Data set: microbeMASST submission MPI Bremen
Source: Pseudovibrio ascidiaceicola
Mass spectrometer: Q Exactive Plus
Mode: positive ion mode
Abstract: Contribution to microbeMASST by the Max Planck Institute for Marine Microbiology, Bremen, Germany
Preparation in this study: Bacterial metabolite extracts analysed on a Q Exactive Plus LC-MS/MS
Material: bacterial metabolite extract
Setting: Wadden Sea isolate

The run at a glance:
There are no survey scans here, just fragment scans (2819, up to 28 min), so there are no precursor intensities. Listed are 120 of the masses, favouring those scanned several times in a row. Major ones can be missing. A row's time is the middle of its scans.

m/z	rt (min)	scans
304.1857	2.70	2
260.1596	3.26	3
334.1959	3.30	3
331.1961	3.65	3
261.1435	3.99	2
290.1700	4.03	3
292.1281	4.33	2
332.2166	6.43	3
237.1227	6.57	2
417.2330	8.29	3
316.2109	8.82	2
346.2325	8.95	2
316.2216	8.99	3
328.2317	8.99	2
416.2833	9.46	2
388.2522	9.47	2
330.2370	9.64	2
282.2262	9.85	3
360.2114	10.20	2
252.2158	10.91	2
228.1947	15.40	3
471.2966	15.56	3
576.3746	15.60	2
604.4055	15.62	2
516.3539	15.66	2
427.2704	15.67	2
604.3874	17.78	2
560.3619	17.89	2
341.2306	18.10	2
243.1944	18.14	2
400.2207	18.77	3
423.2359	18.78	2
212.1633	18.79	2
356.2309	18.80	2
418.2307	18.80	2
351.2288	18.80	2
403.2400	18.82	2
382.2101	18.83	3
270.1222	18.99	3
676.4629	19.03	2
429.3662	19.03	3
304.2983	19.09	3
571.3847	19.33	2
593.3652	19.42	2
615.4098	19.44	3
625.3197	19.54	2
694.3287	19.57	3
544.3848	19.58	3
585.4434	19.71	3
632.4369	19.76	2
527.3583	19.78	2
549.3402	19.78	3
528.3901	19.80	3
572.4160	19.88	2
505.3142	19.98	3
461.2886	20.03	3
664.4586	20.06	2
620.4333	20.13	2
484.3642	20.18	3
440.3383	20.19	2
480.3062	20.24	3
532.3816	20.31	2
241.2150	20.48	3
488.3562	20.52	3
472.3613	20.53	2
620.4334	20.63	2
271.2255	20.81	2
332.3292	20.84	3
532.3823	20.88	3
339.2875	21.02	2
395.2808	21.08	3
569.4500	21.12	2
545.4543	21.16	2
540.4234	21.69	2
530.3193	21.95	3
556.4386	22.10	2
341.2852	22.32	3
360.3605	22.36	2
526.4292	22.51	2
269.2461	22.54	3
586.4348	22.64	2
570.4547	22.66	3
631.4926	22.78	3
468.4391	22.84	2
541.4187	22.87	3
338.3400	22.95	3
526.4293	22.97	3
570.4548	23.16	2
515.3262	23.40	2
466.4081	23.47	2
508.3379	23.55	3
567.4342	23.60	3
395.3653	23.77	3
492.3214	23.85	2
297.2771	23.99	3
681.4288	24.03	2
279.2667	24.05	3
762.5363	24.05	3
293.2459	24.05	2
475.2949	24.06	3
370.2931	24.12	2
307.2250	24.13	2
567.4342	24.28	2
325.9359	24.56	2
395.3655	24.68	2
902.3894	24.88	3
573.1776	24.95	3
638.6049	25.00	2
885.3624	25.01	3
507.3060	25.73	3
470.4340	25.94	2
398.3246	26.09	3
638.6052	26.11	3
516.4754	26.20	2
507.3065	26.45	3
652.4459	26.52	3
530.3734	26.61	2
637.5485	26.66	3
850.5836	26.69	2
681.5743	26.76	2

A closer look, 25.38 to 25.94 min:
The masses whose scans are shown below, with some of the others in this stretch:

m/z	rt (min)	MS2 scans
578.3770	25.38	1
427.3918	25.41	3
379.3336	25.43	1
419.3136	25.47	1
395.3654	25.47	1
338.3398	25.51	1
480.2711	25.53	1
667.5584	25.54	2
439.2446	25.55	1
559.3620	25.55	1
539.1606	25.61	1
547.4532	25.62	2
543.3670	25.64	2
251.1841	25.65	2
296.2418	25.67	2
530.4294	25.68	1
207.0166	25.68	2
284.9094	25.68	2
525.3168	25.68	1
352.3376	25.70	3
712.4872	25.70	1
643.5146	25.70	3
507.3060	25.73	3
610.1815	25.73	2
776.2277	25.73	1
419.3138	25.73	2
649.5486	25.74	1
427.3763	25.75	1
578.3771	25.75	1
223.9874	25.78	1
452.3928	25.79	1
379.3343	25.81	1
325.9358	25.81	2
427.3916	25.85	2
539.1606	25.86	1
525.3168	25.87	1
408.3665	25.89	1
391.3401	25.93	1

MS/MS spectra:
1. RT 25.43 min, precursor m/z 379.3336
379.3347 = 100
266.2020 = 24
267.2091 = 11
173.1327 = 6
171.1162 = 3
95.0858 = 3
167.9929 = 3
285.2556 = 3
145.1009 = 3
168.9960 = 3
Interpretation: Tentative composition C28H43+. Estimated probability 0.73.
Assigned peaks: m/z 379.3347 precursor; m/z 267.2091 C20H27+; m/z 266.2020 C20H26+•; m/z 173.1327 C13H17+; m/z 171.1162 C13H15+; m/z 145.1009 C11H13+; m/z 95.0858 C7H11+

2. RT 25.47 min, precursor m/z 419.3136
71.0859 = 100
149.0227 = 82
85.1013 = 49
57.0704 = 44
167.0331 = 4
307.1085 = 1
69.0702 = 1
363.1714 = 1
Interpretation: Formula C26H42O4 ([M+H]+), rings plus double bonds: 6. No structure assigned.
Assigned peaks: m/z 167.0331 C8H7O4+; m/z 149.0227 C8H5O3+; m/z 85.1013 C6H13+; m/z 71.0859 C5H11+; m/z 57.0704 C4H9+

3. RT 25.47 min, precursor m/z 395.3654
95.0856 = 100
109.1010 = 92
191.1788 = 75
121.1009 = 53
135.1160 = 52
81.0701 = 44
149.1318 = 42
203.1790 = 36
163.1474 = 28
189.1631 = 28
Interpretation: Tentative composition C29H47+. Estimated probability 0.79.
Assigned peaks: m/z 203.1790 C15H23+; m/z 191.1788 C14H23+; m/z 189.1631 C14H21+; m/z 163.1474 C12H19+; m/z 149.1318 C11H17+; m/z 135.1160 C10H15+; m/z 121.1009 C9H13+; m/z 109.1010 C8H13+; m/z 95.0856 C7H11+; m/z 81.0701 C6H9+

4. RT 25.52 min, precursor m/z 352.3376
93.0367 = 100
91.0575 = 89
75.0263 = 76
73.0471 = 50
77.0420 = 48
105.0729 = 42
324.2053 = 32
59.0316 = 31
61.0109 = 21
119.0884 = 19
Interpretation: Formula: undetermined. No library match.

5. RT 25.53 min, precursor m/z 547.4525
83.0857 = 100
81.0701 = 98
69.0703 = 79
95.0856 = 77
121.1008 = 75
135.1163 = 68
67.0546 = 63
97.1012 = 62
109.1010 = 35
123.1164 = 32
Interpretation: Small ions: 135.1163 C10H15+, 123.1164 C9H15+, 121.1008 C9H13+, 109.1010 C8H13+, 97.1012 C7H13+, 95.0856 C7H11+, 83.0857 C6H11+, 81.0701 C6H9+, 69.0703 C5H9+, 67.0546 C5H7+. Ranked ion formulas (unconfirmed): C31H63O7+ 0.30; C35H63O2S+ 0.10. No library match.

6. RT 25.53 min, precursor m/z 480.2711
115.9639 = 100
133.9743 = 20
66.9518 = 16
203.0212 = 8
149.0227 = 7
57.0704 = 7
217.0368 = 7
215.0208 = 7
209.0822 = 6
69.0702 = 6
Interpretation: Small ions: 69.0702 C5H9+, 57.0704 C4H9+. Formula: undetermined. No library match.

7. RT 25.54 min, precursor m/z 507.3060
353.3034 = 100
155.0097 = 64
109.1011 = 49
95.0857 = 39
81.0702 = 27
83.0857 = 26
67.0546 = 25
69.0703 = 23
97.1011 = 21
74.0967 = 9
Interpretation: Small ions: 109.1011 C8H13+, 97.1011 C7H13+, 95.0857 C7H11+, 83.0857 C6H11+, 81.0702 C6H9+, 74.0967 C4H12N+, 69.0703 C5H9+, 67.0546 C5H7+. Ranked ion formulas (unconfirmed): C25H48O8P+ 0.45. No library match.

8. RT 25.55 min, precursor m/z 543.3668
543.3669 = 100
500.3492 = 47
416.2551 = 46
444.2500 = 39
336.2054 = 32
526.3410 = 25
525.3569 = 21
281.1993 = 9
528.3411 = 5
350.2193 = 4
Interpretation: Mass differences fit NH3 to 526.3410, H2O to 525.3569. Ranked ion formulas (unconfirmed): C34H47N4O2+ 0.69. Under C34H47N4O2+: fragments: 526.3410 C34H44N3O2+, 525.3569 C34H45N4O+, 336.2054 C21H26N3O+. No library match.

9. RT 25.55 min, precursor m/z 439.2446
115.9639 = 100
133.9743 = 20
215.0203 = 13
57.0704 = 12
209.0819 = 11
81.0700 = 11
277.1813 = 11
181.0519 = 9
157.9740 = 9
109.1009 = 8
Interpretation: Small ions: 109.1009 C8H13+, 81.0700 C6H9+, 57.0704 C4H9+. Formula: undetermined. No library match.

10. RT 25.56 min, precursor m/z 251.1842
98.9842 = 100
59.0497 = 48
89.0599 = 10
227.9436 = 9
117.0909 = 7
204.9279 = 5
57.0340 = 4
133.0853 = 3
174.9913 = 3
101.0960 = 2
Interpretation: The ion is C12H27O5+. Much of the strong signal is not assigned to this ion.

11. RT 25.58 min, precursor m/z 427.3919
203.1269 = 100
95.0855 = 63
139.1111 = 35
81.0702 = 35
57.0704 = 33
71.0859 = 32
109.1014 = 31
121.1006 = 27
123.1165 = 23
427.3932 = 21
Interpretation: The ion is C30H51O+. Estimated probability 1.00.
Assigned peaks: m/z 427.3932 precursor; m/z 139.1111 C9H15O+; m/z 123.1165 C9H15+; m/z 121.1006 C9H13+; m/z 109.1014 C8H13+; m/z 95.0855 C7H11+; m/z 81.0702 C6H9+; m/z 71.0859 C5H11+; m/z 57.0704 C4H9+

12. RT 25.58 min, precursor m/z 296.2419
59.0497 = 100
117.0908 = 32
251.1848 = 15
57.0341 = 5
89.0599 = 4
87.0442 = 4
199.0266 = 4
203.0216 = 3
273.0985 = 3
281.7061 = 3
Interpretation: C14H34NO5+; most likely C14H30O5 as [M+NH4]+. No structure assigned. Estimated probability 0.70.
Candidates for C14H30O5 [M+NH4]+, with the chance of each: CCOCC(C)OCC(C)OCC(C)OCC(C)O 0.27; 2-[2-[2-(2-ethoxypropoxy)propoxy]propoxy]propan-1-ol, CCOC(C)COC(C)COC(C)COC(C)CO 0.08; CCOCCCOCCCOCCCOCCCO (in silico) 0.03; none of these 0.62
Assigned peaks: m/z 251.1848 C12H27O5+ (loss of C2H7N); m/z 117.0908 C6H13O2+; m/z 89.0599 C4H9O2+; m/z 59.0497 C3H7O+; m/z 57.0341 C3H5O+

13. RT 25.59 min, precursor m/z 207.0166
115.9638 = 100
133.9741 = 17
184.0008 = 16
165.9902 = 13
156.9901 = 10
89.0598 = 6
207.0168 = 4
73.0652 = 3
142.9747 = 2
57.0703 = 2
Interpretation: Likely inorganic or metal-containing ion. Estimated probability 0.80.

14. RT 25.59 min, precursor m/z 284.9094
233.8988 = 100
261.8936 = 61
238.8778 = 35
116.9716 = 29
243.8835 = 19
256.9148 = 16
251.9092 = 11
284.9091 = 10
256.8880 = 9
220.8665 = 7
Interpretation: Likely inorganic or metal-containing ion. Estimated probability 0.80.

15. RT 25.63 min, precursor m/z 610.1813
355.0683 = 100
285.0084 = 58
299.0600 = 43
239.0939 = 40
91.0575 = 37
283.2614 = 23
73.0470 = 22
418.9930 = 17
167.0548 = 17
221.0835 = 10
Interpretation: Likely siloxane background ion. Estimated probability 0.95.

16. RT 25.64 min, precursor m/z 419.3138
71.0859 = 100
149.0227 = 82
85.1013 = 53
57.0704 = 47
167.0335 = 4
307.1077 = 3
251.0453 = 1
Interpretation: Ranked ion formulas (unconfirmed): C26H43O4+ 0.87. The first would be C26H42O4 as [M+H]+. Under C26H43O4+: assigned ions: 167.0335 C8H7O4+, 149.0227 C8H5O3+, 85.1013 C6H13+, 71.0859 C5H11+, 57.0704 C4H9+. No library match.

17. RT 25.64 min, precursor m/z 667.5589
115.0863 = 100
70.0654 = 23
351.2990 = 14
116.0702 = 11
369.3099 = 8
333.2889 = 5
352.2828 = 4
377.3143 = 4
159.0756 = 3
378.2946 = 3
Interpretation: C39H75N2O6+; most likely C39H74N2O6 as [M+H]+. No structure assigned. Estimated probability 0.85.
Candidates for C39H74N2O6 [M+H]+, with the chance of each: CCCCCCC=CCCCCCCCC(O)CC(=O)OC(CCCCCCCCCCCCC)CC(=O)NC(CCCN)C(=O)O (in silico) 0.11; none of these 0.89
Assigned peaks: m/z 369.3099 C21H41N2O3+; m/z 352.2828 C21H38NO3+; m/z 351.2990 C21H39N2O2+; m/z 333.2889 C21H37N2O+; m/z 116.0702 C5H10NO2+; m/z 115.0863 C5H11N2O+; m/z 70.0654 C4H8N+

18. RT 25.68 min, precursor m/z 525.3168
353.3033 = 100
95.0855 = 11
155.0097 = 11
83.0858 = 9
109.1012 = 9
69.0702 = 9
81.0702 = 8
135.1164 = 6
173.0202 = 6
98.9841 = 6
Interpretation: C25H50O9P+; most likely C25H49O9P as [M+H]+. No structure assigned. Estimated probability 0.97. Class: Glycerophospholipids.
Assigned peaks: m/z 353.3033 C22H41O3+; m/z 173.0202 C3H10O6P+; m/z 155.0097 C3H8O5P+; m/z 135.1164 C10H15+; m/z 109.1012 C8H13+; m/z 98.9841 H4O4P+; m/z 95.0855 C7H11+; m/z 83.0858 C6H11+; m/z 81.0702 C6H9+; m/z 69.0702 C5H9+

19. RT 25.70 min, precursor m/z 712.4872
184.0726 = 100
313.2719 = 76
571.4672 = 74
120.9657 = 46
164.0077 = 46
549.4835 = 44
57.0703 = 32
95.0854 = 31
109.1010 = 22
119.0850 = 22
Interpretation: Tentative composition C39H71NO8P+. Estimated probability 0.75. Class: Glycerophospholipids.
Assigned peaks: m/z 313.2719 C19H37O3+; m/z 184.0726 C5H15NO4P+; m/z 119.0850 C9H11+; m/z 109.1010 C8H13+; m/z 95.0854 C7H11+; m/z 57.0703 C4H9+

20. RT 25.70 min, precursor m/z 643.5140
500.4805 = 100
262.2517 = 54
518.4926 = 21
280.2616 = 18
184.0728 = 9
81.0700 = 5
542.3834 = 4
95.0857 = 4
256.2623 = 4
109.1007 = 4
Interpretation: Tentatively CCCCCCCCCC=CCCC=CC(O)C(COP(=O)(O)CCN)NC(=O)CCCCCCCCCCCCCCC or a related isomer (C36H71N2O5P, [M+H]+). Estimated probability 0.52.
Candidates for C36H71N2O5P [M+H]+, with the chance of each: CCCCCCCCCC=CCCC=CC(O)C(COP(=O)(O)CCN)NC(=O)CCCCCCCCCCCCCCC 0.28; none of these 0.72
Assigned peaks: m/z 518.4926 C34H64NO2+; m/z 500.4805 C34H62NO+; m/z 262.2517 C18H32N+; m/z 184.0728 C5H15NO4P+; m/z 81.0700 C6H9+

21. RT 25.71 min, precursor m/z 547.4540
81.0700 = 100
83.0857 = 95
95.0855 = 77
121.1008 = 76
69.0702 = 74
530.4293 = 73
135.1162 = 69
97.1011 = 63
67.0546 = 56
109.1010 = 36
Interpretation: Ranked ion formulas (unconfirmed): C31H63O7+ 0.55; C32H59N4O3+ 0.41. The first would be C31H62O7 as [M+H]+. Under C31H63O7+: assigned product ions: 135.1162 C10H15+, 121.1008 C9H13+, 109.1010 C8H13+, 97.1011 C7H13+, 95.0855 C7H11+, 83.0857 C6H11+, 81.0700 C6H9+, 69.0702 C5H9+, 67.0546 C5H7+. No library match.

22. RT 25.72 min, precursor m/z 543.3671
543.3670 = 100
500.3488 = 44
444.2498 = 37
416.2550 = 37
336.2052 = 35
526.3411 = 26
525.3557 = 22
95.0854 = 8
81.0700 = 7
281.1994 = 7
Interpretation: Mass differences fit NH3 to 526.3411. Ranked ion formulas (unconfirmed): C34H47N4O2+ 0.74. Under C34H47N4O2+: peaks explained: 526.3411 C34H44N3O2+, 525.3557 C34H45N4O+, 336.2052 C21H26N3O+, 95.0854 C7H11+, 81.0700 C6H9+. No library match.

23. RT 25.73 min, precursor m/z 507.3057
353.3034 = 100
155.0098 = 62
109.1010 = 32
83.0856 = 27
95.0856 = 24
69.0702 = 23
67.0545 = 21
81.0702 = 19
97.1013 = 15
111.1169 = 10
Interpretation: Ranked ion formulas (unconfirmed): C25H48O8P+ 0.82; C30H44NaO5+ 0.15. The first would be C25H47O8P as [M+H]+. Under C25H48O8P+: peaks explained: 353.3034 C22H41O3+, 155.0098 C3H8O5P+, 111.1169 C8H15+, 109.1010 C8H13+, 97.1013 C7H13+, 95.0856 C7H11+, 83.0856 C6H11+, 81.0702 C6H9+, 69.0702 C5H9+, 67.0545 C5H7+. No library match.

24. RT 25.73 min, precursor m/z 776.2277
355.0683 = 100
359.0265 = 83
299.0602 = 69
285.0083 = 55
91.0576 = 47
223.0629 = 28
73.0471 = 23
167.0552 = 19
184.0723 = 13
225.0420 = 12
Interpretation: Likely siloxane background ion. Estimated probability 0.95.

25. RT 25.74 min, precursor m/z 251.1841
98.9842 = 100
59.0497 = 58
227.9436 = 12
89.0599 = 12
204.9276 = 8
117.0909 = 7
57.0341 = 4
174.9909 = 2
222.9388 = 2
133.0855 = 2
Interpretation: The ion is C12H27O5+. Much of the strong signal is not assigned to this ion.

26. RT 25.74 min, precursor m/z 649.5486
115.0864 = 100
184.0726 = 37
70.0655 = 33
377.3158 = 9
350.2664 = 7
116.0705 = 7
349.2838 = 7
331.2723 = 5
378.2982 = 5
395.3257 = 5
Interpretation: Small ions: 116.0705 C5H10NO2+, 115.0864 C5H11N2O+, 70.0655 C4H8N+. Possible markers: 70.0655 (proline immonium). Formula: undetermined. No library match.

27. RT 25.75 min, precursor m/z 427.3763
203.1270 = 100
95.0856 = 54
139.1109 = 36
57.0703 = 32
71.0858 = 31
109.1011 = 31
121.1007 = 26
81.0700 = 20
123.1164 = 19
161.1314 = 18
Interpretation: C26H51O4+; most likely C26H50O4 as [M+H]+. No structure assigned. Estimated probability 0.99.
Assigned peaks: m/z 203.1270 C10H19O4+; m/z 161.1314 C12H17+; m/z 139.1109 C9H15O+; m/z 123.1164 C9H15+; m/z 121.1007 C9H13+; m/z 109.1011 C8H13+; m/z 95.0856 C7H11+; m/z 81.0700 C6H9+; m/z 71.0858 C5H11+; m/z 57.0703 C4H9+

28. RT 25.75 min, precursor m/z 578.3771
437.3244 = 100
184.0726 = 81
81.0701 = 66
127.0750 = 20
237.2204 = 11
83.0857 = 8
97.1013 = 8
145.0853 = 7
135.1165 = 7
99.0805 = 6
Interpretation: Small ions: 145.0853 C7H13O3+, 135.1165 C10H15+, 127.0750 C7H11O2+, 99.0805 C6H11O+, 97.1013 C7H13+, 83.0857 C6H11+, 81.0701 C6H9+. Ranked ion formulas (unconfirmed): C29H57NO8P+ 0.10. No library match.

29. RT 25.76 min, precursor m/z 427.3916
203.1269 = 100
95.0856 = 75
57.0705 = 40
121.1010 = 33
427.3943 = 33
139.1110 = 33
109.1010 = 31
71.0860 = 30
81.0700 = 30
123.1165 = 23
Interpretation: The ion is C30H51O+. Estimated probability 1.00.
Assigned peaks: m/z 427.3943 precursor; m/z 139.1110 C9H15O+; m/z 123.1165 C9H15+; m/z 121.1010 C9H13+; m/z 109.1010 C8H13+; m/z 95.0856 C7H11+; m/z 81.0700 C6H9+; m/z 71.0860 C5H11+; m/z 57.0705 C4H9+

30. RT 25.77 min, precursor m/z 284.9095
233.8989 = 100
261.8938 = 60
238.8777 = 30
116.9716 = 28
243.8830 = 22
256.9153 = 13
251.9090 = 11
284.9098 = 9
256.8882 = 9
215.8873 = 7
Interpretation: Likely inorganic or metal-containing ion. Estimated probability 0.80.

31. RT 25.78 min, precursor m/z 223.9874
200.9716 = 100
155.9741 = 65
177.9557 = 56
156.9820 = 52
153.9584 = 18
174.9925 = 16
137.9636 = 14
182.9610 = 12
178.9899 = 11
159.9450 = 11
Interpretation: Likely inorganic or metal-containing ion. Estimated probability 0.80.

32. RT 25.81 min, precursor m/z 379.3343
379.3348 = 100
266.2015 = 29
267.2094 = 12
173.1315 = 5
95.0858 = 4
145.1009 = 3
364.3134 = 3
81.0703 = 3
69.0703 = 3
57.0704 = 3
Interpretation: Tentative composition C28H43+. Estimated probability 0.73. Class: Steroids and steroid derivatives.
Assigned peaks: m/z 379.3348 precursor; m/z 267.2094 C20H27+; m/z 266.2015 C20H26+•; m/z 173.1315 C13H17+; m/z 145.1009 C11H13+; m/z 95.0858 C7H11+; m/z 81.0703 C6H9+; m/z 69.0703 C5H9+; m/z 57.0704 C4H9+

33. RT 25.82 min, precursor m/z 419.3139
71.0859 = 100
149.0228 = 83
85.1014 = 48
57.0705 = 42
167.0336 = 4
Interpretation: Ranked ion formulas (unconfirmed): C26H43O4+ 0.77. The first would be C26H42O4 as [M+H]+. Under C26H43O4+: assigned product ions: 167.0336 C8H7O4+, 149.0228 C8H5O3+, 85.1014 C6H13+, 71.0859 C5H11+, 57.0705 C4H9+. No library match.

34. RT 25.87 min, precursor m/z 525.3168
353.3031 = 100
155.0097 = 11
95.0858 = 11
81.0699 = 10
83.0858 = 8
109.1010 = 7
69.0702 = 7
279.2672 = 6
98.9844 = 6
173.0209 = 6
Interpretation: C25H50O9P+; most likely C25H49O9P as [M+H]+. No structure assigned. Estimated probability 0.98.
Assigned peaks: m/z 353.3031 C22H41O3+; m/z 279.2672 C19H35O+; m/z 173.0209 C3H10O6P+; m/z 155.0097 C3H8O5P+; m/z 109.1010 C8H13+; m/z 98.9844 H4O4P+; m/z 95.0858 C7H11+; m/z 83.0858 C6H11+; m/z 81.0699 C6H9+; m/z 69.0702 C5H9+

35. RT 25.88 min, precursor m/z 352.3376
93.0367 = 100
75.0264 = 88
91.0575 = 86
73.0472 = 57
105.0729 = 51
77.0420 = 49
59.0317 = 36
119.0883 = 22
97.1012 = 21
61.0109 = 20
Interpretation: Small ions: 97.1012 C7H13+. Formula: undetermined. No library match.

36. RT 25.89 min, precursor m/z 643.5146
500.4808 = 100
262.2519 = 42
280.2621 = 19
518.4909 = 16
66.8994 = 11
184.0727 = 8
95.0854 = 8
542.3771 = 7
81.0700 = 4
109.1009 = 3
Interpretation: Tentatively CCCCCCCCCC=CCCC=CC(O)C(COP(=O)(O)CCN)NC(=O)CCCCCCCCCCCCCCC or a related isomer (C36H71N2O5P, [M+H]+). Estimated probability 0.52. Class: Sphingolipids.
Candidates for C36H71N2O5P [M+H]+, with the chance of each: CCCCCCCCCC=CCCC=CC(O)C(COP(=O)(O)CCN)NC(=O)CCCCCCCCCCCCCCC 0.27; none of these 0.73
Assigned peaks: m/z 518.4909 C34H64NO2+; m/z 500.4808 C34H62NO+; m/z 280.2621 C18H34NO+; m/z 262.2519 C18H32N+; m/z 184.0727 C5H15NO4P+; m/z 95.0854 C7H11+; m/z 81.0700 C6H9+

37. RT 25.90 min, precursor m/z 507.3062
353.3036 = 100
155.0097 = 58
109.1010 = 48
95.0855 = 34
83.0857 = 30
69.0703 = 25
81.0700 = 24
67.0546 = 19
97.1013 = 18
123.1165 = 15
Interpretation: Tentative composition C27H48KO6+. Another ion of the same compound would help confirm this. Estimated probability 0.53.
Assigned peaks: m/z 353.3036 C22H41O3+; m/z 155.0097 C5H8KO3+; m/z 123.1165 C9H15+; m/z 109.1010 C8H13+; m/z 97.1013 C7H13+; m/z 95.0855 C7H11+; m/z 83.0857 C6H11+; m/z 81.0700 C6H9+; m/z 69.0703 C5H9+; m/z 67.0546 C5H7+

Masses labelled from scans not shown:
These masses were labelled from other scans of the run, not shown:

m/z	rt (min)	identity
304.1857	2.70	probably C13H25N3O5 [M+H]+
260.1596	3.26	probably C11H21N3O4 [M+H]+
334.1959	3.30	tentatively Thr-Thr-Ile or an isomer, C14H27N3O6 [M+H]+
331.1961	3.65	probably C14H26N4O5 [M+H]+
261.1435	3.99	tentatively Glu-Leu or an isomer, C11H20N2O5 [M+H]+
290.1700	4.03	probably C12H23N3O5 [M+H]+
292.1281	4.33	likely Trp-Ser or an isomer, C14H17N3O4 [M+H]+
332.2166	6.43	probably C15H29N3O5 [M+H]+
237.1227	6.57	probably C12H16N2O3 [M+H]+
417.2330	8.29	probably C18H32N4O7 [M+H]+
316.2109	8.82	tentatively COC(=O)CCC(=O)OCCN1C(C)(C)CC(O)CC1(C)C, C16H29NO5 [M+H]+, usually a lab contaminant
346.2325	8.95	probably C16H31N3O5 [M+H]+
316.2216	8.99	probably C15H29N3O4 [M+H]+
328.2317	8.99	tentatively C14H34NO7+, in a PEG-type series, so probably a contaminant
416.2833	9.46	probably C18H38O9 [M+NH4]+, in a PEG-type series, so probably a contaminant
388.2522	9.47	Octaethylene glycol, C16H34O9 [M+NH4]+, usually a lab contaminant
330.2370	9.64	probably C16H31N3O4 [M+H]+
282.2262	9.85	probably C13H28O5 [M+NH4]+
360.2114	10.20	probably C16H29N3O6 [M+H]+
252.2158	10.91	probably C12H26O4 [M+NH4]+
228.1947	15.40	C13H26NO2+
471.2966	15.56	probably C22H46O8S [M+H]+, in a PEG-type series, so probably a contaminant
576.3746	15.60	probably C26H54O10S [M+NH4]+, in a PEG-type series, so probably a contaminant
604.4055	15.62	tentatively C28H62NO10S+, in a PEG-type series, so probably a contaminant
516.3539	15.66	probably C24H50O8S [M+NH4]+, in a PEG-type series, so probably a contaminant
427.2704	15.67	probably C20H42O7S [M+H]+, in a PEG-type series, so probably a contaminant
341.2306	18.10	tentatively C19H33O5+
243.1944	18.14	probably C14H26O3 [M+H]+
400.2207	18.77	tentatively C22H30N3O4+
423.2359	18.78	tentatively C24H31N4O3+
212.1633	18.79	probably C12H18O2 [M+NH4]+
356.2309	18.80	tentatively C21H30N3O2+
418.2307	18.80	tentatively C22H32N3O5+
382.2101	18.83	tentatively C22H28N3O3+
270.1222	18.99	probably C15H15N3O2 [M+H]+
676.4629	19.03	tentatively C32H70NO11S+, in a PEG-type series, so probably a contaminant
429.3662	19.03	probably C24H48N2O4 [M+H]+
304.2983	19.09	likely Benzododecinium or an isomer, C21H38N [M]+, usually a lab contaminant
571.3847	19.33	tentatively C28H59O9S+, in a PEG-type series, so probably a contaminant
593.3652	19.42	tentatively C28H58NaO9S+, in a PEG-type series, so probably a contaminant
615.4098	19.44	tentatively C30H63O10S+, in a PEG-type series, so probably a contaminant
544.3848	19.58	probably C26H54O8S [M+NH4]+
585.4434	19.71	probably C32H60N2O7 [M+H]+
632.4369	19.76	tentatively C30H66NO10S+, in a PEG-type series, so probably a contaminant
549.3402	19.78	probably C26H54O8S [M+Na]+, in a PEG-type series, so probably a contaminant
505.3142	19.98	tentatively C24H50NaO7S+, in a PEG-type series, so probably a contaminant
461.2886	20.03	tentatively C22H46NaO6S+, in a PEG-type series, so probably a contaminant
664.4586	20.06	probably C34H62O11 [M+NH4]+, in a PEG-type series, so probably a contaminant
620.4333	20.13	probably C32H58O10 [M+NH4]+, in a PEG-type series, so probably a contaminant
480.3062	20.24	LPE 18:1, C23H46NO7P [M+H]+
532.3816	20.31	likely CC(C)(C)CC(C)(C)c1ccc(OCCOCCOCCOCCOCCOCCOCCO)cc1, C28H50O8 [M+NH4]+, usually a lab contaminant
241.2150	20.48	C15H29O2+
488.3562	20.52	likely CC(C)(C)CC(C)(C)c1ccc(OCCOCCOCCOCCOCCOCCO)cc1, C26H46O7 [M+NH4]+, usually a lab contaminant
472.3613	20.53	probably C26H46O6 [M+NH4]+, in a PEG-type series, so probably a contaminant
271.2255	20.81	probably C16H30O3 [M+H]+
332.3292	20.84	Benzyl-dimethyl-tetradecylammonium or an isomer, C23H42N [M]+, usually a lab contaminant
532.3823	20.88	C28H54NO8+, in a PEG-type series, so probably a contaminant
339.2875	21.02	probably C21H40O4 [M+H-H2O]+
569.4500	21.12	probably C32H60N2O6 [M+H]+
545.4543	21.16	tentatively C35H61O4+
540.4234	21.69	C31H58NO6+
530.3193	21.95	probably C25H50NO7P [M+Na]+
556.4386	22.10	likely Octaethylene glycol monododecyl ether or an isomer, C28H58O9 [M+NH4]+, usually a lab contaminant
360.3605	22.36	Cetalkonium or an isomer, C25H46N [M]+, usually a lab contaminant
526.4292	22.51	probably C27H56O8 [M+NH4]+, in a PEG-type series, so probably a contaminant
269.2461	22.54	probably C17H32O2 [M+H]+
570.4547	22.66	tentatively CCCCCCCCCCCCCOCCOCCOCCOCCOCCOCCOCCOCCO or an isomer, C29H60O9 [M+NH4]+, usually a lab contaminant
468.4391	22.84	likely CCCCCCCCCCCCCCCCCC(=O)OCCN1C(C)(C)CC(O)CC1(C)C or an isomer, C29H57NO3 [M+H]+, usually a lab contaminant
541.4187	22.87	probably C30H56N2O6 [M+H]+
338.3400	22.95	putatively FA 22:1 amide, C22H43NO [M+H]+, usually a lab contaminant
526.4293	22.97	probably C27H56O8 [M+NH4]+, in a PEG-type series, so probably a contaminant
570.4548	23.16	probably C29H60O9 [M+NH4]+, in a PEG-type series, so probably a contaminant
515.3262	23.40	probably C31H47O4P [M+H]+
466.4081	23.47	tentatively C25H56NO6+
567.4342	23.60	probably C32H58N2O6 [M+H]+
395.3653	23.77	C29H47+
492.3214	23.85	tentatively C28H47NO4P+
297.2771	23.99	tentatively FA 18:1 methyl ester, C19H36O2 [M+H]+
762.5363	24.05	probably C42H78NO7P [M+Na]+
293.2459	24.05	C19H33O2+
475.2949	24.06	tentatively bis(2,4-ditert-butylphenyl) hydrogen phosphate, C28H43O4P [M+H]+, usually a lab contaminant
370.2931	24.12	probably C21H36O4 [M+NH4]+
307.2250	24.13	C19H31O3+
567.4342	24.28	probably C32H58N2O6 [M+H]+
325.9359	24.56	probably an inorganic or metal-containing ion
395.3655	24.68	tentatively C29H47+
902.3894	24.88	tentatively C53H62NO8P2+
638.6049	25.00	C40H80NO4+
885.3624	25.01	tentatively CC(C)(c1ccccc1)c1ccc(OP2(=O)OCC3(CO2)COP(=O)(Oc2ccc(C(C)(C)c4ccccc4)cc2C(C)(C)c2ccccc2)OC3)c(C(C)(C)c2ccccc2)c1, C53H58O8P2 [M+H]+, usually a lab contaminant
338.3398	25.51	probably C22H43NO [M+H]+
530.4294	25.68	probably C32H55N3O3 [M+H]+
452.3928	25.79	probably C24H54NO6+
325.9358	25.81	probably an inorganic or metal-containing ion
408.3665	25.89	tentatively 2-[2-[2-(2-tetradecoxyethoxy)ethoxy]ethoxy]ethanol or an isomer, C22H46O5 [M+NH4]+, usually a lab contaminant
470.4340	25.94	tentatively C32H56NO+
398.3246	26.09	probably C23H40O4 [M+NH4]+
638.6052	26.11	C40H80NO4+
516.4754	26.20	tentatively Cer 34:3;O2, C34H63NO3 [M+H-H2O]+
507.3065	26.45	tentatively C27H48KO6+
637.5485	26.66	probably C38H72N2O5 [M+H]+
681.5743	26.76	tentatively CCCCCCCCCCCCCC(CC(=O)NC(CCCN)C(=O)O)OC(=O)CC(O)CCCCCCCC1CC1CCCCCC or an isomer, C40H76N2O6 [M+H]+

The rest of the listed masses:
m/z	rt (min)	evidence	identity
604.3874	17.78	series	probably an ethoxylated polymer, in a series 44.026 Da apart in neutral mass
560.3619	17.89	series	probably an ethoxylated polymer, in a series 44.026 Da apart in neutral mass
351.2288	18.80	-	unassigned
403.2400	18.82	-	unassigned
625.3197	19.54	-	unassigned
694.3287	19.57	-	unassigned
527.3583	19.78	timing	probably [M+H]+ of the molecule that gives 549.3402 (C26H54O8S), in a PEG-type series, so probably a contaminant
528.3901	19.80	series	probably an ethoxylated polymer, in a series 44.026 Da apart in neutral mass
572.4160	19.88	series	probably an ethoxylated polymer, in a series 44.026 Da apart in neutral mass
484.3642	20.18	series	probably an ethoxylated polymer, in a series 44.026 Da apart in neutral mass
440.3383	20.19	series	probably an ethoxylated polymer, in a series 44.026 Da apart in neutral mass
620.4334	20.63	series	probably an ethoxylated polymer, in a series 44.026 Da apart in neutral mass
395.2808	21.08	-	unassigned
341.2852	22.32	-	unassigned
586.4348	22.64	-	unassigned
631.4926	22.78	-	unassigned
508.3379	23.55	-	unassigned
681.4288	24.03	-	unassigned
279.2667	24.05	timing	probably [M+H-H2O]+ of the molecule that gives 297.2771 (tentatively FA 18:1 methyl ester)
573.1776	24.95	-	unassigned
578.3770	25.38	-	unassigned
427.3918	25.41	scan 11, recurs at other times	C30H51O+ (perhaps background, or a peak's tail)
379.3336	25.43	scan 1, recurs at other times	tentatively C28H43+ (perhaps background, or a peak's tail)
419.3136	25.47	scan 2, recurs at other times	probably C26H42O4 [M+H]+ (perhaps background, or a peak's tail)
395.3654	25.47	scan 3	tentatively C29H47+
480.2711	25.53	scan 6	unassigned
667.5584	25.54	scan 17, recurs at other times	probably C39H74N2O6 [M+H]+ (perhaps background, or a peak's tail)
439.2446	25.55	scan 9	unassigned
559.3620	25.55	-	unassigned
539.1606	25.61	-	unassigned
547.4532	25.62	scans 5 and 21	unassigned
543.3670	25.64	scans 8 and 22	unassigned
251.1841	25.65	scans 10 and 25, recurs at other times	probably C12H27O5+ (the spectrum may be mixed) (perhaps background, or a peak's tail)
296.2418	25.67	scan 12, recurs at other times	probably C14H30O5 [M+NH4]+ (perhaps background, or a peak's tail)
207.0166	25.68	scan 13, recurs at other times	probably an inorganic or metal-containing ion (perhaps background, or a peak's tail)
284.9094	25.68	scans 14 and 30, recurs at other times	probably an inorganic or metal-containing ion (perhaps background, or a peak's tail)
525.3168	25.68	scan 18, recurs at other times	probably C25H49O9P [M+H]+ (perhaps background, or a peak's tail)
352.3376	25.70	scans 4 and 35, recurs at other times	unassigned (perhaps background, or a peak's tail)
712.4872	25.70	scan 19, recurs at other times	tentatively C39H71NO8P+ (perhaps background, or a peak's tail)
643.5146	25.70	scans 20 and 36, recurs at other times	tentatively CCCCCCCCCC=CCCC=CC(O)C(COP(=O)(O)CCN)NC(=O)CCCCCCCCCCCCCCC or an isomer, C36H71N2O5P [M+H]+ (perhaps background, or a peak's tail)
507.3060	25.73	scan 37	tentatively C27H48KO6+
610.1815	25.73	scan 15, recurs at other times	probably a siloxane background ion (perhaps background, or a peak's tail)
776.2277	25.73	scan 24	probably a siloxane background ion
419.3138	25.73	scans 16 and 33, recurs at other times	unassigned (perhaps background, or a peak's tail)
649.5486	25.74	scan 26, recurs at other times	unassigned (perhaps background, or a peak's tail)
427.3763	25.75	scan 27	probably C26H50O4 [M+H]+
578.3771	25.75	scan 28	unassigned
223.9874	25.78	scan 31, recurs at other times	probably an inorganic or metal-containing ion (perhaps background, or a peak's tail)
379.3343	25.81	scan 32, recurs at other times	tentatively C28H43+ (perhaps background, or a peak's tail)
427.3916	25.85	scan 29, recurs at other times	C30H51O+ (perhaps background, or a peak's tail)
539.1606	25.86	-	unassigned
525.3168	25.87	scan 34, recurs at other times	probably C25H49O9P [M+H]+ (perhaps background, or a peak's tail)
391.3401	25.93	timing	probably [M+H]+ of the molecule that gives 408.3665 (C22H46O5), usually a lab contaminant
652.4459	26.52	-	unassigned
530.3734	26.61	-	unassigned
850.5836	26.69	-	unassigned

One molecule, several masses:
- At 19.78 min, 2 masses probably come from one molecule, C26H54O8S, in a PEG-type series, so probably a contaminant: 549.3402 [M+Na]+ and 527.3583 [M+H]+.
- At 23.99 min, 2 masses probably come from one molecule, tentatively FA 18:1 methyl ester (C19H36O2): 297.2771 [M+H]+ and 279.2667 [M+H-H2O]+.
- At 25.89 min, 2 masses probably come from one molecule, tentatively 2-[2-[2-(2-tetradecoxyethoxy)ethoxy]ethoxy]ethanol or an isomer (C22H46O5), usually a lab contaminant: 408.3665 [M+NH4]+ and 391.3401 [M+H]+.